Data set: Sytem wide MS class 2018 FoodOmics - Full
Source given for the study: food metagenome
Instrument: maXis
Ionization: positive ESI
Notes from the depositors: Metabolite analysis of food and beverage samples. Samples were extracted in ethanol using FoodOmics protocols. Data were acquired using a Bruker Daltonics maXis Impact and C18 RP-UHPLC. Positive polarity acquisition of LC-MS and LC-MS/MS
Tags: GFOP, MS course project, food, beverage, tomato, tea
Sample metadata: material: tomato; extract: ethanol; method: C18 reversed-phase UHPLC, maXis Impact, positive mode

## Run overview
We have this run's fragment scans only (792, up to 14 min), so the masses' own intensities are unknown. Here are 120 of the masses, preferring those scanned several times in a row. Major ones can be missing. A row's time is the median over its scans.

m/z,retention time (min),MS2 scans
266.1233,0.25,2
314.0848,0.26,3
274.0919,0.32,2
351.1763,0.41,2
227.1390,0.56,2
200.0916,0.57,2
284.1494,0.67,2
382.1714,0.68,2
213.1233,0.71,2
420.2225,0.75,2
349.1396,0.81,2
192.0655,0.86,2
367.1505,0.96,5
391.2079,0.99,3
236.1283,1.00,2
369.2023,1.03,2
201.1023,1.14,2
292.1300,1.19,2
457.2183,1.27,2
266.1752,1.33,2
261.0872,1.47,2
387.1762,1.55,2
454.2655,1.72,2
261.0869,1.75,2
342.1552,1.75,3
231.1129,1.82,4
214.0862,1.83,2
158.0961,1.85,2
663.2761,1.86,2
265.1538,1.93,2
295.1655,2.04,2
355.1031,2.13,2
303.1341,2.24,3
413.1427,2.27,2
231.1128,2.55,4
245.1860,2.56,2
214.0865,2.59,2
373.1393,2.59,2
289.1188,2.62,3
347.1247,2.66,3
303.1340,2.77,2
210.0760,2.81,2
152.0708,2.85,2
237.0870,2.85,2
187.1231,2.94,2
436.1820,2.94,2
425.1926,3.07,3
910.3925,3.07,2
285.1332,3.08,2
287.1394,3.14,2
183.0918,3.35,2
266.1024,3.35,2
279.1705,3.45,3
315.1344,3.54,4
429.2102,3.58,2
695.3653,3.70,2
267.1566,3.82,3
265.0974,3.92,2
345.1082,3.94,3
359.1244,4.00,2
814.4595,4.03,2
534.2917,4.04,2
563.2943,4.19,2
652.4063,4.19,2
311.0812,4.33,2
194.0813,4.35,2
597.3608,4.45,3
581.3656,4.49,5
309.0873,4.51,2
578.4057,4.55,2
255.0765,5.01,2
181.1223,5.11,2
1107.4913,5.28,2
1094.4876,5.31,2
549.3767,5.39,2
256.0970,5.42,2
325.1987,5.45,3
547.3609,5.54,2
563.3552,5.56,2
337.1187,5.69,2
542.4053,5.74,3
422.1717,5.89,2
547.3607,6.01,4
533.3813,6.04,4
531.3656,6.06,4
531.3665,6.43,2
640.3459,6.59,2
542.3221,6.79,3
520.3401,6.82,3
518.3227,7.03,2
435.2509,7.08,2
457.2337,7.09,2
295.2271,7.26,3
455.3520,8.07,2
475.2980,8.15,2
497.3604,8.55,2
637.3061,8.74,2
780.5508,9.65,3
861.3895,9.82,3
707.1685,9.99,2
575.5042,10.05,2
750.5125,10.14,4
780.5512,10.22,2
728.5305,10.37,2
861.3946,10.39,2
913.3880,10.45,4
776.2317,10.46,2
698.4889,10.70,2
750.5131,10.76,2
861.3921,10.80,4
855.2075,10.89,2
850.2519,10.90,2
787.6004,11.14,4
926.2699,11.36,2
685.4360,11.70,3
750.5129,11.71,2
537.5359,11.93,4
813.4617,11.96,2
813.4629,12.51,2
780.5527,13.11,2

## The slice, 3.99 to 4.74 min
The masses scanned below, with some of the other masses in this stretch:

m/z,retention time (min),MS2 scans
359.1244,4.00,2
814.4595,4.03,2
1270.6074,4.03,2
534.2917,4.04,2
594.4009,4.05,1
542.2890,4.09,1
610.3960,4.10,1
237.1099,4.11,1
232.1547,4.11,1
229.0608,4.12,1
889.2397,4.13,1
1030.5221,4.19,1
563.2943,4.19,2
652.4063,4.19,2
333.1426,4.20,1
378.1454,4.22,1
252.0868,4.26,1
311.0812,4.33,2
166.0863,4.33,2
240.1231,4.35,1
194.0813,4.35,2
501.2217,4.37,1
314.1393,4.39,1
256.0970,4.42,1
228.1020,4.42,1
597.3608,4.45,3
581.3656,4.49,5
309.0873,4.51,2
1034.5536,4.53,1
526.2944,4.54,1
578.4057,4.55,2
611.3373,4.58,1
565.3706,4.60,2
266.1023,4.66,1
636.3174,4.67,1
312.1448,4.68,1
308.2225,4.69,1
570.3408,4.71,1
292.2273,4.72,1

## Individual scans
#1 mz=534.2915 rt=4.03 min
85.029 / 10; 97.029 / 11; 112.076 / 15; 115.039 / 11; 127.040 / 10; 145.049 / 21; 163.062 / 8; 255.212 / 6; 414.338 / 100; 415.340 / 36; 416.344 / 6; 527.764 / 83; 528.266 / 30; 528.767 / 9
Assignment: Ion formula probably C25H44NO11+. Some main peaks are unassigned, so the spectrum may be mixed.

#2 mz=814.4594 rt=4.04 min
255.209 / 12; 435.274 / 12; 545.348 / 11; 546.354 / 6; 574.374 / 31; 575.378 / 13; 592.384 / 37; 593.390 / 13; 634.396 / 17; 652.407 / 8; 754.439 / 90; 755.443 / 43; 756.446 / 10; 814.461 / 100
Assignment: Losses from the precursor: C2H4O2 to 754.439, C6H12O6 to 634.396.

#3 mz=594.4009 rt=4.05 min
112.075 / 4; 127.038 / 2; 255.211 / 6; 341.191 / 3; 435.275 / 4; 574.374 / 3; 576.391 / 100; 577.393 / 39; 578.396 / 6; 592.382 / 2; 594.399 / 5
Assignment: C33H56NO8+; most likely C33H55NO8 as [M+H]+. No structure assigned. Class: Steroids and steroid derivatives.
Peak formulas, by exact mass: 255.211 C19H27+; 435.275 C25H39O6+ loss of C8H17NO2; 576.391 C33H54NO7+ loss of H2O; 594.399 C33H56NO8+ precursor
Structure candidates for C33H55NO8 [M+H]+, most likely first: 18% CC1CNC2(OC3CC4C5CCC6CC(OC7OC(CO)C(O)C(O)C7O)CCC6(C)C5CCC4(C)C3C2C)C(O)C1 (in silico); 82% none of these

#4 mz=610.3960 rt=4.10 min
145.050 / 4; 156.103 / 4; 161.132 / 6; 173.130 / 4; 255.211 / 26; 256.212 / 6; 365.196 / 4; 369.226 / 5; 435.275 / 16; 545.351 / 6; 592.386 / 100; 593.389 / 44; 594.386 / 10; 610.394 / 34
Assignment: C33H56NO9+; most likely C33H55NO9 as [M+H]+. No structure assigned. Class: Steroids and steroid derivatives.
Peak formulas, by exact mass: 161.132 C12H17+; 255.211 C19H27+; 369.226 C20H33O6+; 435.275 C25H39O6+ loss of C8H17NO3; 592.386 C33H54NO8+ loss of H2O; 610.394 C33H56NO9+ precursor
Structure candidates for C33H55NO9 [M+H]+, most likely first: 18% CC1C2C(CC3C4CCC5CC(OC6OC(CO)C(O)C(O)C6O)CCC5(C)C4CCC32C)OC12NCC(CO)CC2O (in silico); 82% none of these

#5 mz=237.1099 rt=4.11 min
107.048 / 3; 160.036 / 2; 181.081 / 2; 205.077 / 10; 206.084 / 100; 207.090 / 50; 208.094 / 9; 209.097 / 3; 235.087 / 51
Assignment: Ion formula probably C11H18NaO4+. Another ion of the same compound would help confirm this. Some main peaks are unassigned, so the spectrum may be mixed.

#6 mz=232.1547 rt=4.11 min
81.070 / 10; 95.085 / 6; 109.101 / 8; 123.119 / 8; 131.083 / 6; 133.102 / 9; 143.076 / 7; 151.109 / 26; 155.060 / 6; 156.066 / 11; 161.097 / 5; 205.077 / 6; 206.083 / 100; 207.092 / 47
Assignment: Ion formula probably C11H22NO4+. Some main peaks are unassigned, so the spectrum may be mixed.

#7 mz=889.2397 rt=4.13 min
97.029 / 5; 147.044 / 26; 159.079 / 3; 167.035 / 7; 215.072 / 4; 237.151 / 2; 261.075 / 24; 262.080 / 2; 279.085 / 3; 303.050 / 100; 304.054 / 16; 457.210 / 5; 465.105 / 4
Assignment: Ion formula C41H45O22+; adduct and structure open. Class: Flavonoids.
Peak formulas, by exact mass: 97.029 C5H5O2+; 147.044 C9H7O2+; 261.075 C14H13O5+; 303.050 C15H11O7+; 465.105 C21H21O12+

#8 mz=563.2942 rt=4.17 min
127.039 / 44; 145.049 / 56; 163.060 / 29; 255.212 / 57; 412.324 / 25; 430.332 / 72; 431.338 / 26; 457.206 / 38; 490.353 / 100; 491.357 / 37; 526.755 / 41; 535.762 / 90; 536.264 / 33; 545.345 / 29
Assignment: Low-mass fragments fit 127.039 C6H7O3+.

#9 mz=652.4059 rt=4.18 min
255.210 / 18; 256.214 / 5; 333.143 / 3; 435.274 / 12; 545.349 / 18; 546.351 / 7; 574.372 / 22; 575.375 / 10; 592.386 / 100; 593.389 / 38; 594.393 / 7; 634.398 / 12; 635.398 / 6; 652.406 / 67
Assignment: C35H58NO10+; most likely C35H57NO10 as [M+H]+. No structure assigned.
Peak formulas, by exact mass: 255.210 C19H27+; 435.274 C25H39O6+; 545.349 C32H49O7+ loss of C3H9NO3; 574.372 C33H52NO7+ loss of C2H6O3; 592.386 C33H54NO8+ loss of C2H4O2; 652.406 C35H58NO10+ precursor
Structure candidates for C35H57NO10 [M+H]+, most likely first: 21% CC(=O)OC1CC(CO)CNC12OC1CC3C4CCC5CC(OC6OC(CO)C(O)C(O)C6O)CCC5(C)C4CCC3(C)C1C2C (in silico); 79% none of these

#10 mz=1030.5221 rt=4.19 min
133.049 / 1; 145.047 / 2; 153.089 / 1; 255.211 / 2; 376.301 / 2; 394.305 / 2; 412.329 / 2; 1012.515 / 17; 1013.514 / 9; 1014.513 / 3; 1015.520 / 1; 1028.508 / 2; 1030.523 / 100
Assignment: Ion formula probably C50H80NO21+. Another ion of the same compound would help confirm this.
Peak formulas, by exact mass: 133.049 C5H9O4+; 255.211 C19H27+; 376.301 C27H38N+; 1012.515 C50H78NO20+ loss of H2O; 1013.514 C50H79NO20+•; 1030.523 C50H80NO21+ precursor

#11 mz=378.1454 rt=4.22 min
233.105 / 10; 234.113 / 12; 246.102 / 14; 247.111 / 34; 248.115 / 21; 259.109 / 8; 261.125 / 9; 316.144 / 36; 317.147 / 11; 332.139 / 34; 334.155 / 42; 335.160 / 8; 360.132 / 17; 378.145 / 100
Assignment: C21H20N3O4+; most likely C21H19N3O4 as [M+H]+. No structure assigned.
Peak formulas, by exact mass: 233.105 C13H15NO3+•; 234.113 C13H16NO3+ loss of C8H4N2O; 246.102 C16H12N3+ loss of C5H8O4; 247.111 C18H15O+ loss of C3H5N3O3; 248.115 C13H16N2O3+•; 259.109 C17H13N3+•; 261.125 C17H15N3+•; 316.144 C20H18N3O+ loss of CH2O3; 332.139 C20H18N3O2+ loss of CH2O2; 334.155 C20H20N3O2+ loss of CO2; 360.132 C21H18N3O3+ loss of H2O; 378.145 C21H20N3O4+ precursor
Structure candidates for C21H19N3O4 [M+H]+, most likely first: 9% CCC1(O)C(=O)OCc2c1c(NC)c1n(c2=O)Cc2cc3ccccc3nc2-1; 6% CCC1(O)C(=O)OCc2c1cc1n(c2=O)Cc2cc3c(NC)cccc3nc2-1; 4% CCc1c2c(nc3cnccc13)-c1cc3c(c(=O)n1C2)COC(=O)C3(O)CC; 81% none of these

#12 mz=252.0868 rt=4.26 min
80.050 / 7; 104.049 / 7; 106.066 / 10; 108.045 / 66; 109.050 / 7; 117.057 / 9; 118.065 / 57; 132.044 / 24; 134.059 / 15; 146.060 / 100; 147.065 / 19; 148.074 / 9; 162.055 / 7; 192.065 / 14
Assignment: C12H14NO5+; most likely C12H13NO5 as [M+H]+. No structure assigned.
Peak formulas, by exact mass: 80.050 C5H6N+ loss of C7H8O5; 104.049 C7H6N+ loss of C5H8O5; 106.066 C7H8N+ loss of C5H6O5; 108.045 C6H6NO+ loss of C6H8O4; 118.065 C8H8N+ loss of C4H6O5; 132.044 C8H6NO+ loss of C4H8O4; 134.059 C8H8NO+ loss of C4H6O4; 146.060 C9H8NO+ loss of C3H6O4; 162.055 C9H8NO2+ loss of C3H6O3; 192.065 C10H10NO3+ loss of C2H4O2

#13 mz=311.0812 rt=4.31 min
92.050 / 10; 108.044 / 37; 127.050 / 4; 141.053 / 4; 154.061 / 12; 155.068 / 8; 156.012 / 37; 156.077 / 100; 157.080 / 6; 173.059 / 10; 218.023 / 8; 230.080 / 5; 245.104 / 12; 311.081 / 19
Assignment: [M+H]+ of C12H14N4O4S, probably Sulfadimethoxine, COc1cc(NS(=O)(=O)c2ccc(N)cc2)nc(OC)n1.
Peak formulas, by exact mass: 92.050 C6H6N+ from *c1ccc(N)cc1; 108.044 C6H6NO+; 127.050 C5H7N2O2+ loss of C7H8N2O2S; 154.061 C6H8N3O2+ from *Nc1cc(OC)nc(OC)n1; 156.012 C6H6NO2S+ from *S(=O)(=O)c1ccc(N)cc1; 156.077 C6H10N3O2+ from *Nc1cc(OC)nc(OC)n1; 218.023 C6H8N3O4S+ from *S(=O)(=O)Nc1cc(OC)nc(OC)n1; 245.104 C12H13N4O2+ loss of H2O2S; 311.081 C12H15N4O4S+ precursor
Structure candidates for C12H14N4O4S [M+H]+, most likely first: 79% Sulfadimethoxine, COc1cc(NS(=O)(=O)c2ccc(N)cc2)nc(OC)n1; 9% sulphamoprine, COc1cc(OC)nc(NS(=O)(=O)c2ccc(N)cc2)n1; 5% Sulfadoxine, COc1ncnc(NS(=O)(=O)c2ccc(N)cc2)c1OC; 7% none of these

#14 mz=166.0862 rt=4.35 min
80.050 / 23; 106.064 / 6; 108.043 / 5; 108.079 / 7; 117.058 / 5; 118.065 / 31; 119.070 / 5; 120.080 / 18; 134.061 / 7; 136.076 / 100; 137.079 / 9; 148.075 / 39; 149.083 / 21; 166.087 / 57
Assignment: Ion formula C9H12NO2+; adduct and structure open. Possibly formed in the source.
Peak formulas, by exact mass: 80.050 C5H6N+ loss of C4H6O2; 108.043 C6H6NO+ loss of C3H6O; 118.065 C8H8N+ loss of CH4O2; 120.080 C8H10N+ loss of CH2O2; 136.076 C8H10NO+ loss of CH2O; 148.075 C9H10NO+ loss of H2O; 149.083 C9H11NO+•; 166.087 C9H12NO2+ precursor

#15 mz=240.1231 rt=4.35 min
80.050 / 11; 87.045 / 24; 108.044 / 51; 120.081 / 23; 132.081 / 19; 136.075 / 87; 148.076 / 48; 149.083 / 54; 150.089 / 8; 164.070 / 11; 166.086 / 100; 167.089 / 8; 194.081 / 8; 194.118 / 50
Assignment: C12H18NO4+; most likely C12H17NO4 as [M+H]+. No structure assigned.
Peak formulas, by exact mass: 80.050 C5H6N+ loss of C7H12O4; 87.045 C4H7O2+ loss of C8H11NO2; 108.044 C6H6NO+ loss of C6H12O3; 120.081 C8H10N+ loss of C4H8O4; 132.081 C9H10N+ loss of C3H8O4; 136.075 C8H10NO+ loss of C4H8O3; 148.076 C9H10NO+ loss of C3H8O3; 149.083 C9H11NO+•; 164.070 C9H10NO2+ loss of C3H8O2; 166.086 C9H12NO2+ loss of C3H6O2; 194.081 C10H12NO3+ loss of C2H6O; 194.118 C11H16NO2+ loss of CH2O2

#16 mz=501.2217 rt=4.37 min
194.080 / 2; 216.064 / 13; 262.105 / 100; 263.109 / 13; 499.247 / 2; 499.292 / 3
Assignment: Elutes with scan 15, and the two masses fit one molecule, C12H17NO4, as [M+H]+ there and [2M+Na]+ here. So this ion is probably C24H34N2NaO8+.
Peak formulas, by exact mass: 262.105 C12H17NNaO4+

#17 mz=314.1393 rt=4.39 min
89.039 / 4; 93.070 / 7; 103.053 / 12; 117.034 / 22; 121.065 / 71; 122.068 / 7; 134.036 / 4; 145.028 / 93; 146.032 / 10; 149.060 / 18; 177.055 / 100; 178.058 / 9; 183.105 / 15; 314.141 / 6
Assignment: Level 2: feruloyltyramine | C18H19NO4 | [M+H]+ | COc1cc(C=CC(=O)NCCc2ccc(O)cc2)ccc1O Stereochemistry is not determined. (Benzenoids > Phenols).
Peak formulas, by exact mass: 89.039 C7H5+; 93.070 C7H9+; 103.053 C8H7+; 117.034 C8H5O+ loss of C10H15NO3; 121.065 C8H9O+ from *CCc1ccc(O)cc1; 145.028 C9H5O2+ loss of C9H15NO2; 149.060 C9H9O2+ from *C=Cc1ccc(O)c(OC)c1; 177.055 C10H9O3+ feruloyl acylium; 314.141 C18H20NO4+ precursor

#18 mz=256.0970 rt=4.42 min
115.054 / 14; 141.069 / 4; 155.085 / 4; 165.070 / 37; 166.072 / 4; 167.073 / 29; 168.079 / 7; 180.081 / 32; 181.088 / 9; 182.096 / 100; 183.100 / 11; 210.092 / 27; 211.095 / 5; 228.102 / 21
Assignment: C15H14NO3+; most likely C15H13NO3 as [M+H]+. No structure assigned.
Peak formulas, by exact mass: 115.054 C9H7+ loss of C6H7NO3; 165.070 C13H9+ loss of C2H5NO3; 167.073 C12H9N+•; 180.081 C13H10N+ loss of C2H4O3; 182.096 C13H12N+ loss of C2H2O3; 210.092 C14H12NO+ loss of CH2O2; 228.102 C14H14NO2+ loss of CO
Structure candidates for C15H13NO3 [M+H]+, most likely first: 56% O=Cc1ccc2n1C(Cc1ccccc1)C(=O)OC2; 4% O=C(O)Cc1cc2c([nH]1)C(=O)c1ccccc1CC2; 40% none of these

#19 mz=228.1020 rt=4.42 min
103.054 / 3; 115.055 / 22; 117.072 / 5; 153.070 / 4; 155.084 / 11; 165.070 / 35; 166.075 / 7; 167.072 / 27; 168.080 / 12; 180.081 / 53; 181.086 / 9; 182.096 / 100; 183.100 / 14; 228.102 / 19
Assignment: Ion formula C14H14NO2+; adduct and structure open.
Peak formulas, by exact mass: 115.055 C9H7+ loss of C5H7NO2; 165.070 C13H9+ loss of CH5NO2; 167.072 C12H9N+•; 168.080 C12H10N+ loss of C2H4O2; 180.081 C13H10N+ loss of CH4O2; 182.096 C13H12N+ loss of CH2O2; 228.102 C14H14NO2+ precursor

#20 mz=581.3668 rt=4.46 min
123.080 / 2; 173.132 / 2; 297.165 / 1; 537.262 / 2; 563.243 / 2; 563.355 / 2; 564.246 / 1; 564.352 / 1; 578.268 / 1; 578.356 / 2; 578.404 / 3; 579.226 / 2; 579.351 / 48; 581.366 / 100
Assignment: Ion formula probably C40H45N4+. This scan alone may not settle the call.

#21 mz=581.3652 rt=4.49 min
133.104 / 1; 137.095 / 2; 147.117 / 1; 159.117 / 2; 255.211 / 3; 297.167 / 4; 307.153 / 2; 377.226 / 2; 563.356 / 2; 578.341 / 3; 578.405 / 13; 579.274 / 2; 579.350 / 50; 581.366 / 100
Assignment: Ion formula probably C40H45N4+.

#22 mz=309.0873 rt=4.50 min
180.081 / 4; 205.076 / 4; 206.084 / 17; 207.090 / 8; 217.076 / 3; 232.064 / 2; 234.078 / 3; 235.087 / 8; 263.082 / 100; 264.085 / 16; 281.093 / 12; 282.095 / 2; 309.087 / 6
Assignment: Ion formula C17H13N2O4+; adduct and structure open. Class: Harmala alkaloids.
Peak formulas, by exact mass: 205.076 C14H9N2+ loss of C3H4O4; 206.084 C14H10N2+•; 235.087 C15H11N2O+ loss of C2H2O3; 263.082 C16H11N2O2+ loss of CH2O2; 281.093 C16H13N2O3+ loss of CO; 309.087 C17H13N2O4+ precursor

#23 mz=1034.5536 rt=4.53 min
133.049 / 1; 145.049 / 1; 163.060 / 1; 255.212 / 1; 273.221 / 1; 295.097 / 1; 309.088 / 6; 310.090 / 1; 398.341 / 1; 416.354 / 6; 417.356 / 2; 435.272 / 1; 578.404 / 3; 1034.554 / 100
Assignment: Likely Tomatine, CC1CCC2(NC1)OC1CC3C4CCC5CC(OC6OC(CO)C(OC7OC(CO)C(O)C(OC8OCC(O)C(O)C8O)C7OC7OC(CO)C(O)C(O)C7O)C(O)C6O)CCC5(C)C4CCC3(C)C1C2C or a close isomer (C50H83NO21, [M+H]+). Class: Steroids and steroid derivatives.
Peak formulas, by exact mass: 133.049 C5H9O4+; 145.049 C6H9O4+; 163.060 C6H11O5+; 255.212 C19H27+; 273.221 C19H29O+; 295.097 C18H15O4+; 398.341 C27H44NO+; 416.354 C27H46NO2+; 435.272 C25H39O6+; 578.404 C33H56NO7+; 1034.554 C50H84NO21+ precursor

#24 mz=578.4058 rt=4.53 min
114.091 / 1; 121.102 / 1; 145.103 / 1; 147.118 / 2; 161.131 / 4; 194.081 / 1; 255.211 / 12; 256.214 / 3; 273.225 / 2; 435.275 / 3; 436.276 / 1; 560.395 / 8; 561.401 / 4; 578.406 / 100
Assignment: Tentatively CC1CCC2(NC1)OC1CC3C4CCC5CC(OC6OC(CO)C(O)C(O)C6O)CCC5(C)C4CCC3(C)C1C2C or a related isomer (C33H55NO7, [M+H]+). Class: Steroids and steroid derivatives.
Peak formulas, by exact mass: 114.091 C6H12NO+; 121.102 C9H13+; 194.081 C10H12NO3+; 255.211 C19H27+; 435.275 C25H39O6+ loss of C8H17NO; 560.395 C33H54NO6+ loss of H2O; 578.406 C33H56NO7+ precursor

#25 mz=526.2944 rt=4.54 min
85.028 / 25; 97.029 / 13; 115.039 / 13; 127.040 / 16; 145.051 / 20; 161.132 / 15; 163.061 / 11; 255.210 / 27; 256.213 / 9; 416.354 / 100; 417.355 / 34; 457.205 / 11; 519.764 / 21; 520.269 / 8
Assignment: Low-mass fragments fit 161.132 C12H17+, 115.039 C5H7O3+, 97.029 C5H5O2+, 85.028 C4H5O2+.

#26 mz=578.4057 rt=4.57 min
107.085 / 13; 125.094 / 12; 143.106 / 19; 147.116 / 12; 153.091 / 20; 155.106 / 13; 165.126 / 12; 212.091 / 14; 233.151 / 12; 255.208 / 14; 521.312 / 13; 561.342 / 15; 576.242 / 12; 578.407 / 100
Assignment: Ion formula probably C33H56NO7+.
Peak formulas, by exact mass: 107.085 C8H11+; 143.106 C8H15O2+; 147.116 C11H15+; 153.091 C9H13O2+; 155.106 C9H15O2+; 212.091 C10H14NO4+; 578.407 C33H56NO7+ precursor

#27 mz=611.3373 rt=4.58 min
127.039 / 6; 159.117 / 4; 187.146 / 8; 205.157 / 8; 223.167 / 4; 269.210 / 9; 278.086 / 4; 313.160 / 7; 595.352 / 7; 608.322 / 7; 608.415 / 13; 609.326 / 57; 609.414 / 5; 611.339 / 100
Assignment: Low-mass fragments fit 159.117 C12H15+, 127.039 C6H7O3+.

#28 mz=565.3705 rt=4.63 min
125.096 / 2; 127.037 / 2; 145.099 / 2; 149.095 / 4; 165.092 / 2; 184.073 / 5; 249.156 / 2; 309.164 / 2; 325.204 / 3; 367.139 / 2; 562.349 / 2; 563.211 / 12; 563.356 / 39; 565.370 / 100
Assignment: Ion formula probably C28H49N6O6+. Another ion of the same compound would help confirm this.

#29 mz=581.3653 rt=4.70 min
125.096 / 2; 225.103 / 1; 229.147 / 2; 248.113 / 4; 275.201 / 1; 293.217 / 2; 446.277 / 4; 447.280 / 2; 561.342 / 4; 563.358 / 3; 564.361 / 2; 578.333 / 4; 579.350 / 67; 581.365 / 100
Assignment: Unassigned.

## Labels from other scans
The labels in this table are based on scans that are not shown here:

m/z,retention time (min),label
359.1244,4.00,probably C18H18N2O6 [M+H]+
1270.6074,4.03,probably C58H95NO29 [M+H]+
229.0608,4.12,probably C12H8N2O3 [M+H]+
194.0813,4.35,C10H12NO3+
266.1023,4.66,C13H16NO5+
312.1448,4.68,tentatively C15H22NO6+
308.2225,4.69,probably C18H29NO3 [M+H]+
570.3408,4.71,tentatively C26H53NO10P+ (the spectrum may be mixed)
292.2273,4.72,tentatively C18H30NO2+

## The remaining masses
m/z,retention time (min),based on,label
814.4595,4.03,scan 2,unassigned
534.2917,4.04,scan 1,tentatively C25H44NO11+ (the spectrum may be mixed)
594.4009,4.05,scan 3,probably C33H55NO8 [M+H]+
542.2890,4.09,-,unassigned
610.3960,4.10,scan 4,probably C33H55NO9 [M+H]+
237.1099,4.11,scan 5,tentatively C11H18NaO4+ (the spectrum may be mixed)
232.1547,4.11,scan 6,tentatively C11H22NO4+ (the spectrum may be mixed)
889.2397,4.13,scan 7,C41H45O22+
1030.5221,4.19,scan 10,tentatively C50H80NO21+
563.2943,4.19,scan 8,unassigned
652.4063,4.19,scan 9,probably C35H57NO10 [M+H]+
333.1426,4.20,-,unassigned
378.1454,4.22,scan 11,probably C21H19N3O4 [M+H]+
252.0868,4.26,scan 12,probably C12H13NO5 [M+H]+
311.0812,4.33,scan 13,"likely Sulfadimethoxine, C12H14N4O4S [M+H]+, often an added standard"
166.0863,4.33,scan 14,probably C9H12NO2+
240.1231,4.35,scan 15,probably C12H17NO4 [M+H]+
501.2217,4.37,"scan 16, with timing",probably [2M+Na]+ of the molecule that gives 240.1231 (C12H17NO4)
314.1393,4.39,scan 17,"putatively feruloyltyramine, C18H19NO4 [M+H]+"
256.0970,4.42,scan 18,probably C15H13NO3 [M+H]+
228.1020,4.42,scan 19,C14H14NO2+
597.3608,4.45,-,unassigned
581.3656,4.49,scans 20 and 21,tentatively C40H45N4+
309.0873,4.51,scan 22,C17H13N2O4+
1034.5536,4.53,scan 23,"likely Tomatine or an isomer, C50H83NO21 [M+H]+"
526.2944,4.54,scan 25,unassigned
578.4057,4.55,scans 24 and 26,"tentatively CC1CCC2(NC1)OC1CC3C4CCC5CC(OC6OC(CO)C(O)C(O)C6O)CCC5(C)C4CCC3(C)C1C2C or an isomer, C33H55NO7 [M+H]+"
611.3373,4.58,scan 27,unassigned
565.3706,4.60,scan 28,tentatively C28H49N6O6+
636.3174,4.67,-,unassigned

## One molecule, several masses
- At 4.35 min, 2 masses probably come from one molecule, C12H17NO4: 240.1231 [M+H]+ and 501.2217 [2M+Na]+.